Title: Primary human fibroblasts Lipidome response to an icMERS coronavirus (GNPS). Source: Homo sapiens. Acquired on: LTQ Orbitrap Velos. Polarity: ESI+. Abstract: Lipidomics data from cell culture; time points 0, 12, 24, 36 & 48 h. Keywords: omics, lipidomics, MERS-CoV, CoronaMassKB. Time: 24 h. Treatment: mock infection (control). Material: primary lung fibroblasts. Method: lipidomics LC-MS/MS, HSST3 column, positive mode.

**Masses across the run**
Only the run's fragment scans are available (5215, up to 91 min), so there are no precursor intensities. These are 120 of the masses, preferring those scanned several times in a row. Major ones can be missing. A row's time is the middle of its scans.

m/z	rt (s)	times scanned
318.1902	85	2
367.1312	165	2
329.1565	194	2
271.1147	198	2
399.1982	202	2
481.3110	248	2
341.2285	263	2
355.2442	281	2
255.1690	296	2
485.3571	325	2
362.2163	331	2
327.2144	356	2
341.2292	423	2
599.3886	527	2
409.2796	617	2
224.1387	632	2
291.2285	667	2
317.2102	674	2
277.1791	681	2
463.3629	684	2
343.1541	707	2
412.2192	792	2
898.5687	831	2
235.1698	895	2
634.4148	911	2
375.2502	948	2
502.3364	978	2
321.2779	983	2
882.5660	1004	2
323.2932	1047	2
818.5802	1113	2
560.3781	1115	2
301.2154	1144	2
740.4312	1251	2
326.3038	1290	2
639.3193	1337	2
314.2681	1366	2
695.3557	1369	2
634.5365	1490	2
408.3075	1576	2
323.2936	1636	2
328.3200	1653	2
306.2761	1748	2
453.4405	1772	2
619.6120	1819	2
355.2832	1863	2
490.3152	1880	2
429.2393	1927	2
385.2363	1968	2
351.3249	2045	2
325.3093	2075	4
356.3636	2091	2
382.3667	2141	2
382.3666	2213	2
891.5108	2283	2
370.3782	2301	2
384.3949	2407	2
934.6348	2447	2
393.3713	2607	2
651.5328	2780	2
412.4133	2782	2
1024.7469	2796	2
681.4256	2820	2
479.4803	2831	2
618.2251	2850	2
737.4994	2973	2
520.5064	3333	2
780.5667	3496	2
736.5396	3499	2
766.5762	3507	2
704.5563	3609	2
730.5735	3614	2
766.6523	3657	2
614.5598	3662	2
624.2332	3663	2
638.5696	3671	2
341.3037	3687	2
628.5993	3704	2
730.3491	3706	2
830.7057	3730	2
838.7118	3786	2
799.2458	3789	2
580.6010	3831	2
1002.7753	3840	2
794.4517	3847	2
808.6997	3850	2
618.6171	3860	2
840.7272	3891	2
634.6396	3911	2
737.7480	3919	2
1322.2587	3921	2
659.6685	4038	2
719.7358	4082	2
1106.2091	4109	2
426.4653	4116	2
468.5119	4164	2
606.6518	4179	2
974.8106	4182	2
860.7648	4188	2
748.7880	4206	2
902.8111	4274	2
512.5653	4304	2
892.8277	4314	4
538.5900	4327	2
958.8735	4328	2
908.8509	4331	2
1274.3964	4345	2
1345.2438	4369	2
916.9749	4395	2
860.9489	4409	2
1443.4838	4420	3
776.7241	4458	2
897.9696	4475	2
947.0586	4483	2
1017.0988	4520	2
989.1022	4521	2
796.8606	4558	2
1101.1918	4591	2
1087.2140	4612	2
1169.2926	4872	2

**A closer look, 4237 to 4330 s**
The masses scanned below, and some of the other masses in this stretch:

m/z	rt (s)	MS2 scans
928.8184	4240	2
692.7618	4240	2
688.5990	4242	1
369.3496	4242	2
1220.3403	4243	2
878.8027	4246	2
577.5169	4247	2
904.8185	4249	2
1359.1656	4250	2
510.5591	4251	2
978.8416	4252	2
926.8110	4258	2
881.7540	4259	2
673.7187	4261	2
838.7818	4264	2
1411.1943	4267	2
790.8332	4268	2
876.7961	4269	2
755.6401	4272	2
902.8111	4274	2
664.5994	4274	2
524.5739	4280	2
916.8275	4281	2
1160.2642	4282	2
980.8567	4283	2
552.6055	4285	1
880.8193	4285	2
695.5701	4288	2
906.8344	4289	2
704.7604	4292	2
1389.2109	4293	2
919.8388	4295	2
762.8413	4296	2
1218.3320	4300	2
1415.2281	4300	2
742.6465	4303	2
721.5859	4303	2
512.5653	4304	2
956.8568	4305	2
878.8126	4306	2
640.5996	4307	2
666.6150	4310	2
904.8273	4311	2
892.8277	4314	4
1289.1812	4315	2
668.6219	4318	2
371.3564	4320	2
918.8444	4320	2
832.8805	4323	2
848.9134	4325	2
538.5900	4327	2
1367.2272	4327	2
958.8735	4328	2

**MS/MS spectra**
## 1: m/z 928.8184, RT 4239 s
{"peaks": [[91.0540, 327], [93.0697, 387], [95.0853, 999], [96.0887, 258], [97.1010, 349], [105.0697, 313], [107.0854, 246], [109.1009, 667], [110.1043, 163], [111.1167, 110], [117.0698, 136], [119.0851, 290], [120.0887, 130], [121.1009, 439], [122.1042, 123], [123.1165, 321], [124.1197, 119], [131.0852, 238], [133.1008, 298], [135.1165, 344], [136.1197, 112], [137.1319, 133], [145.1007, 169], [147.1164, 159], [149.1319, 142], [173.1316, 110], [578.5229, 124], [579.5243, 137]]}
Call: Best ion formula, uncertain: C59H108NO6+.

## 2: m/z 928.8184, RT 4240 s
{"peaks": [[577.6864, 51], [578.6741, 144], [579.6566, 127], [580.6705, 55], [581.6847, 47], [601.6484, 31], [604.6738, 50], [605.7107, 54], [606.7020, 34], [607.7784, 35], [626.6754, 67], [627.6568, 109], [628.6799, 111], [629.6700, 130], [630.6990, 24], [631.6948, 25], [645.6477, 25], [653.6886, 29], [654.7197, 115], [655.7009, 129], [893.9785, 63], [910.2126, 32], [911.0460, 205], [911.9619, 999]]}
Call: Best ion formula, uncertain: C59H108NO6+. What was isolated is the M+2 isotope of that ion.

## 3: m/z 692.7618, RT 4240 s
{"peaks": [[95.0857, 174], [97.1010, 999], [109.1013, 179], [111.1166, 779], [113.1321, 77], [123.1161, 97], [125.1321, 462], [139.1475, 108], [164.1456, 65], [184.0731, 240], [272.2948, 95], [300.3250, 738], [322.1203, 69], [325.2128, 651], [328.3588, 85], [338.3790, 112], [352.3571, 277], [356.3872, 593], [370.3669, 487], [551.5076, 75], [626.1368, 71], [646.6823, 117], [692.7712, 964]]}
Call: Reads as inorganic or metal-containing ion. A better scan would help confirm this.

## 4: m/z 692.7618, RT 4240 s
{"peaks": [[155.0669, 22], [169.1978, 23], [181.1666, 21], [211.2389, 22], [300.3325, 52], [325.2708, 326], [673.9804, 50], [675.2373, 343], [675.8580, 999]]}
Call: Reads as inorganic or metal-containing ion. A better scan would help confirm this.

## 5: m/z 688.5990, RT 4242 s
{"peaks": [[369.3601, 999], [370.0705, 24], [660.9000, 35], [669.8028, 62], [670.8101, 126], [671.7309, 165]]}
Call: Best ion formula, uncertain: C47H78NO2+.

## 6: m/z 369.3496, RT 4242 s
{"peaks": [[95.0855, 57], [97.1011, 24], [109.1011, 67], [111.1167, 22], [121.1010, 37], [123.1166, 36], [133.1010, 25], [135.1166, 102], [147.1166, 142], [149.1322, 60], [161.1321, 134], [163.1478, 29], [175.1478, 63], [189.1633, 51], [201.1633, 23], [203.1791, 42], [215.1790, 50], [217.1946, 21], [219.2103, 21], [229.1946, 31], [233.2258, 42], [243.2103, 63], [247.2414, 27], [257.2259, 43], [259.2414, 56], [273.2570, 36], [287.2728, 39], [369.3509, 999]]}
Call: Fragment formulas: 161.1321 C12H17+, 147.1166 C11H15+, 135.1166 C10H15+, 109.1011 C8H13+. Composition C27H45+; not identified further. Likely class: Steroids and steroid derivatives.

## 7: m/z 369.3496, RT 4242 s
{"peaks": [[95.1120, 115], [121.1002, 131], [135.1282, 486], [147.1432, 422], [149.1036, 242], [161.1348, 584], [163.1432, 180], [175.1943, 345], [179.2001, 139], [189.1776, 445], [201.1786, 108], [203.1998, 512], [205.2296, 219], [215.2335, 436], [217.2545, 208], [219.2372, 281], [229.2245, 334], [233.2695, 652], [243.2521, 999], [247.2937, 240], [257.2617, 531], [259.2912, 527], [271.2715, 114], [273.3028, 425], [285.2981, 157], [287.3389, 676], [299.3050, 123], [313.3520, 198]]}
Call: Composition C27H45+; not identified further. A better scan would help confirm this. Much of the strong signal is not assigned to this ion.

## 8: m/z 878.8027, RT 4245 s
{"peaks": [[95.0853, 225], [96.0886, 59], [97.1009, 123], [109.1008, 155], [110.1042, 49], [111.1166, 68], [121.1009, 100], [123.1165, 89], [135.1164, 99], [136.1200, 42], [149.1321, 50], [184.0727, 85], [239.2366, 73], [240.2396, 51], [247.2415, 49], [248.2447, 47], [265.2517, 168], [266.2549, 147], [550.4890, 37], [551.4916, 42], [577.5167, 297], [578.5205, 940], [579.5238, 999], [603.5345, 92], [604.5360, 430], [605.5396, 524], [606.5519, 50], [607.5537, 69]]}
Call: Low-mass fragments fit 135.1164 C10H15+, 121.1009 C9H13+, 109.1008 C8H13+, 97.1009 C7H13+, 95.0853 C7H11+. No confident formula. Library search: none.

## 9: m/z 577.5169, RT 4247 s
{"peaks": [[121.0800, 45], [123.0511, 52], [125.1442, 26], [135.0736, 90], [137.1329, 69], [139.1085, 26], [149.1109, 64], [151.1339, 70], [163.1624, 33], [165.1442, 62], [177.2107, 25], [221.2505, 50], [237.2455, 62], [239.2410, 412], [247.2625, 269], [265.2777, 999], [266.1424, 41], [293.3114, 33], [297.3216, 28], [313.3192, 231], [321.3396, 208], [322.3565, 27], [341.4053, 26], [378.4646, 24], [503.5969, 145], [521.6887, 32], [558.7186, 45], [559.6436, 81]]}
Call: Best ion formula, uncertain: C37H69O4+. A better scan would help confirm this.

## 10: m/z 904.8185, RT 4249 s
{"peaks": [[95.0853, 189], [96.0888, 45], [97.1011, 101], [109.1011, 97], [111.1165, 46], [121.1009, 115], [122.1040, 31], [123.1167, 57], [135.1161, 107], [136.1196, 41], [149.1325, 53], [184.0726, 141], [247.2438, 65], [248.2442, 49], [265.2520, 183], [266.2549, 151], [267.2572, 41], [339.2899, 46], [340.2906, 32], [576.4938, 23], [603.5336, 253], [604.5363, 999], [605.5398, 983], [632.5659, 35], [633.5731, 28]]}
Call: Composition C57H108NO6+; not identified further. What was isolated is the M+2 isotope of that ion.

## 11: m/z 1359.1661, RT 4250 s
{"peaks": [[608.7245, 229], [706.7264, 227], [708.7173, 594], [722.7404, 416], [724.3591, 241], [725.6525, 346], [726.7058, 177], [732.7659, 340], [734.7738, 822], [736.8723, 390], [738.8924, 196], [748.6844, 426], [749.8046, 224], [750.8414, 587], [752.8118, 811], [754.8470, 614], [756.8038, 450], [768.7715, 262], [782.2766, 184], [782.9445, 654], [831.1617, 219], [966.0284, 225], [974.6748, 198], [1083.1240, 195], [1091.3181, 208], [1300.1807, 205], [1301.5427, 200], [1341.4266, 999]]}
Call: Best ion formula, uncertain: C94H152NO4+. This ion alone may not settle the call. Much of the strong signal is not assigned to this ion.

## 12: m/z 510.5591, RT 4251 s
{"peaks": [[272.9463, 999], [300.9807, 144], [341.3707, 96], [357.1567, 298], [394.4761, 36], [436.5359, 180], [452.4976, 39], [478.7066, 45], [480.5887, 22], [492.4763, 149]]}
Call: Composition C34H72NO+; not identified further. A better scan would help confirm this.

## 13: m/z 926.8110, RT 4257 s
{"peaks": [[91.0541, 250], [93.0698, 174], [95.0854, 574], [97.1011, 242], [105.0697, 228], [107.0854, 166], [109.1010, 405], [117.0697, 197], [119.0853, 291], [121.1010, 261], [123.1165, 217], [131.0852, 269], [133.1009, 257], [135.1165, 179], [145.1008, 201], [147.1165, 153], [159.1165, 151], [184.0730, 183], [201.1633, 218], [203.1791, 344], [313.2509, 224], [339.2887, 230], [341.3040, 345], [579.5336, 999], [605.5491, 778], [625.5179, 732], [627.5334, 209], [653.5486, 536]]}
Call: [M+NH4]+ of TG 56:5, C59H104O6 (rule-based lipid annotation). Sum composition; the individual chains are not resolved.

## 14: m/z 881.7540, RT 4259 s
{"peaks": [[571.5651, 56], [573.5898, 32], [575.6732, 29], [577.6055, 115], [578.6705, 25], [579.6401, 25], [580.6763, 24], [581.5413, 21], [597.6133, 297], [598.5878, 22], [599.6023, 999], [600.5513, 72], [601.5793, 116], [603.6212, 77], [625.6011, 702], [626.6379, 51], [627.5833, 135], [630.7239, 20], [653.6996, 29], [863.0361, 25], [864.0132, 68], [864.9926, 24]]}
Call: Composition C55H102NaO6+; not identified further. A better scan would help confirm this.

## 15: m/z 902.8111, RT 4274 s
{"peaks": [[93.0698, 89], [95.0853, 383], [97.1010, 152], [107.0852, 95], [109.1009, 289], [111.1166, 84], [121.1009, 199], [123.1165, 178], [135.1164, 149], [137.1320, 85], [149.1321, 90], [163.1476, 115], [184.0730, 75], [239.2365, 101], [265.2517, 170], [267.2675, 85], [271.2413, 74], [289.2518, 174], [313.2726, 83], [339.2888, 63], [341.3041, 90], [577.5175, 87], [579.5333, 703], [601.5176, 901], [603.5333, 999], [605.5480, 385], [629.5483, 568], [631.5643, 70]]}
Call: [M+NH4]+ of TG 54:3, C57H104O6 (rule-based lipid annotation). Only the total of carbons and double bonds is known.

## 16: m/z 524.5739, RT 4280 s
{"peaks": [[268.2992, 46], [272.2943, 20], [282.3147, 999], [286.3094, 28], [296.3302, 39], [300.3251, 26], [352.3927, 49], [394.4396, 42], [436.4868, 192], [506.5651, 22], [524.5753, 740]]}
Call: Ion C35H74NO+, likely [M]+ of C35H74NO; structure open. Likely class: Organonitrogen compounds.

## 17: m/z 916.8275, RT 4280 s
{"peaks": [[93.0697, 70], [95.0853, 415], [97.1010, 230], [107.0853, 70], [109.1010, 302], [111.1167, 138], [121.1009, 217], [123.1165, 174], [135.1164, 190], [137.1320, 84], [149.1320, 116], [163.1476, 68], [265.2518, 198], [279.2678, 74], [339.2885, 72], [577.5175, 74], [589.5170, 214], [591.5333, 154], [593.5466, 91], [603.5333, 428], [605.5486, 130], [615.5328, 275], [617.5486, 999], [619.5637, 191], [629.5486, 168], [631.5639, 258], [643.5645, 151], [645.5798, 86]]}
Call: Fragments: 617.5486 C40H73O4+, 603.5333 C39H71O4+, 95.0853 C7H11+. [M+NH4]+ of TG 55:3, C58H106O6 (rule-based lipid annotation). Sum composition; the individual chains are not resolved.

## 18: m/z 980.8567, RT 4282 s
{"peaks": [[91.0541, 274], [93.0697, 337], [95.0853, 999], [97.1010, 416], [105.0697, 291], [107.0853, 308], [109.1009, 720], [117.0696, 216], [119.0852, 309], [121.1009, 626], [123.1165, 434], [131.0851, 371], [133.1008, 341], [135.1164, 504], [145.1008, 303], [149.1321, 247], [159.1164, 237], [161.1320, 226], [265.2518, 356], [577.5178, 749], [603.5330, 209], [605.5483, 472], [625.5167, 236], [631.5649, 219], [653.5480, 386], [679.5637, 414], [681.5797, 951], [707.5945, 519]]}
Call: Lipid: TG 60:6 (C63H110O6, [M+NH4]+).

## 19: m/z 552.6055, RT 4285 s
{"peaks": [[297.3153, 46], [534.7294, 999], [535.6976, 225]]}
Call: Best ion formula, uncertain: C37H78NO+.

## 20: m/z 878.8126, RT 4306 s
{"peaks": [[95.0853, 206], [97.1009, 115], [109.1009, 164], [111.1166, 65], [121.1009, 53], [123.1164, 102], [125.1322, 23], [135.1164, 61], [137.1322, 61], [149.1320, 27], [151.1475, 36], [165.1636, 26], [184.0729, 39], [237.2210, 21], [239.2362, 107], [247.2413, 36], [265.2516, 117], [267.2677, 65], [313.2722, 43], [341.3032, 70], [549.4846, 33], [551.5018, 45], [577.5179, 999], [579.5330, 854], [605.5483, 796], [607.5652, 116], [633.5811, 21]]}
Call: Assigned ions: 605.5483 C39H73O4+, 579.5330 C37H71O4+, 577.5179 C37H69O4+, 95.0853 C7H11+. triacylglycerol; TG 52:1; C55H104O6; [M+NH4]+.

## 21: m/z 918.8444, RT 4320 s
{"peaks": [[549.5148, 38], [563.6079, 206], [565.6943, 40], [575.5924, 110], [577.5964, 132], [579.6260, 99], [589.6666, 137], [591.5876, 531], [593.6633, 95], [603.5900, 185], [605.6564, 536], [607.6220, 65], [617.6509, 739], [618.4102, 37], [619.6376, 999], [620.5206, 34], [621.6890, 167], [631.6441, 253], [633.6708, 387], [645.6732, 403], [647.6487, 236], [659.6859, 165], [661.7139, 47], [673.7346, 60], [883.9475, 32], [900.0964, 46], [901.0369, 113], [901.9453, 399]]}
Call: Assigned ions: 621.6890 C43H89O+, 619.6376 C42H83O2+, 605.6564 C42H85O+. Composition C58H112NO6+; not identified further.

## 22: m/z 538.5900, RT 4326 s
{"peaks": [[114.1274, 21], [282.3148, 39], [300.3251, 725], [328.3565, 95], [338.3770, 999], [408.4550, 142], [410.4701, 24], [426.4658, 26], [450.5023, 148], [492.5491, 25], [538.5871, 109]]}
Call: Fragments: 450.5023 C31H64N+, 338.3770 C23H48N+, 300.3251 C19H42NO+. Ion C36H76NO+, likely [M+H]+ of C36H75NO; structure open. Likely class: Organonitrogen compounds.

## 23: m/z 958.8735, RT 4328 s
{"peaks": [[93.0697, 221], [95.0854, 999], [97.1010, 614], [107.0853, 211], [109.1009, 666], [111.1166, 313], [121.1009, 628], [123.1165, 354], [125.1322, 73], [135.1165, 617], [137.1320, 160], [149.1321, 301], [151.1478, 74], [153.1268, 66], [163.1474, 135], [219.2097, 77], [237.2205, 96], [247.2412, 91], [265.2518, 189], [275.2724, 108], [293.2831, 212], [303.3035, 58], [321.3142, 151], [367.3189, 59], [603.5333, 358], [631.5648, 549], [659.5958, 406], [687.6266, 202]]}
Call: Fragment formulas: 631.5648 C41H75O4+, 135.1165 C10H15+, 121.1009 C9H13+, 109.1009 C8H13+, 97.1010 C7H13+, 95.0854 C7H11+. [M+NH4]+ of TG 58:3, C61H112O6 (rule-based lipid annotation). Sum composition; the individual chains are not resolved.

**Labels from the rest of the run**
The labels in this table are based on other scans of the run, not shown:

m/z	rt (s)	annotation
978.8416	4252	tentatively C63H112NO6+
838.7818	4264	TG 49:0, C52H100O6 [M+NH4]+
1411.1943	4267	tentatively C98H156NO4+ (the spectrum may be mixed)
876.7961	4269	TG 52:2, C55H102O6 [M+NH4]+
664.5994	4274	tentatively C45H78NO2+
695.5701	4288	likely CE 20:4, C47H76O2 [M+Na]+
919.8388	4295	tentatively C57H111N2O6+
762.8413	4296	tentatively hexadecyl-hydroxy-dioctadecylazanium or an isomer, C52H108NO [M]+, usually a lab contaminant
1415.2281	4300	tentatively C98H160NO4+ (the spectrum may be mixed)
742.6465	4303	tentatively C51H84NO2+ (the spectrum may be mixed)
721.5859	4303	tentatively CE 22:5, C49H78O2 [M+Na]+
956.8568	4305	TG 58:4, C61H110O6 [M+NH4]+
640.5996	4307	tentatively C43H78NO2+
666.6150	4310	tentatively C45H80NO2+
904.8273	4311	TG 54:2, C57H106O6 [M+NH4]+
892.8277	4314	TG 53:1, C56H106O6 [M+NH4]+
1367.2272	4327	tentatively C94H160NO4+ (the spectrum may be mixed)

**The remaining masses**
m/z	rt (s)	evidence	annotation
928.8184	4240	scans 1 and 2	perhaps an isotope peak of C59H108NO6+
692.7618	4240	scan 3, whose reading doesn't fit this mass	unlabelled
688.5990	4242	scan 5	tentatively C47H78NO2+
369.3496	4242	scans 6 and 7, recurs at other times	C27H45+ (perhaps background, or a peak's tail)
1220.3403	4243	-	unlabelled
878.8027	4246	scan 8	unlabelled
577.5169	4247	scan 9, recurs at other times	tentatively C37H69O4+ (perhaps background, or a peak's tail)
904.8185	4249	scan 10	perhaps an isotope peak of C57H108NO6+
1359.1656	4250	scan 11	tentatively C94H152NO4+ (the spectrum may be mixed)
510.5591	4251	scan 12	probably C34H72NO+
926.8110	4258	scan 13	TG 56:5, C59H104O6 [M+NH4]+
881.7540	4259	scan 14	probably C55H102NaO6+
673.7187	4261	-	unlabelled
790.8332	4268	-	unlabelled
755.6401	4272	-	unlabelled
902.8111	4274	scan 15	TG 54:3, C57H104O6 [M+NH4]+
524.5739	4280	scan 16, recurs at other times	probably C35H74NO [M]+ (perhaps background, or a peak's tail)
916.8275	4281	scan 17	TG 55:3, C58H106O6 [M+NH4]+
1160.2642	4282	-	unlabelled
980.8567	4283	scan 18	TG 60:6, C63H110O6 [M+NH4]+
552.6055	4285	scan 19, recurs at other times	tentatively C37H78NO+ (perhaps background, or a peak's tail)
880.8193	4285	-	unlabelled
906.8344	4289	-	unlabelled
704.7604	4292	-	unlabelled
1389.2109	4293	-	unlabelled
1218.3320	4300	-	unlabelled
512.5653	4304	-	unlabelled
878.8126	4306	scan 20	TG 52:1, C55H104O6 [M+NH4]+
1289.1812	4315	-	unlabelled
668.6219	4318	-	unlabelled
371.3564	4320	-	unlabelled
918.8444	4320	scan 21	probably C58H112NO6+
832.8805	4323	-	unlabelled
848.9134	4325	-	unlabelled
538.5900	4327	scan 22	probably C36H75NO [M+H]+
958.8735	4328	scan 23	TG 58:3, C61H112O6 [M+NH4]+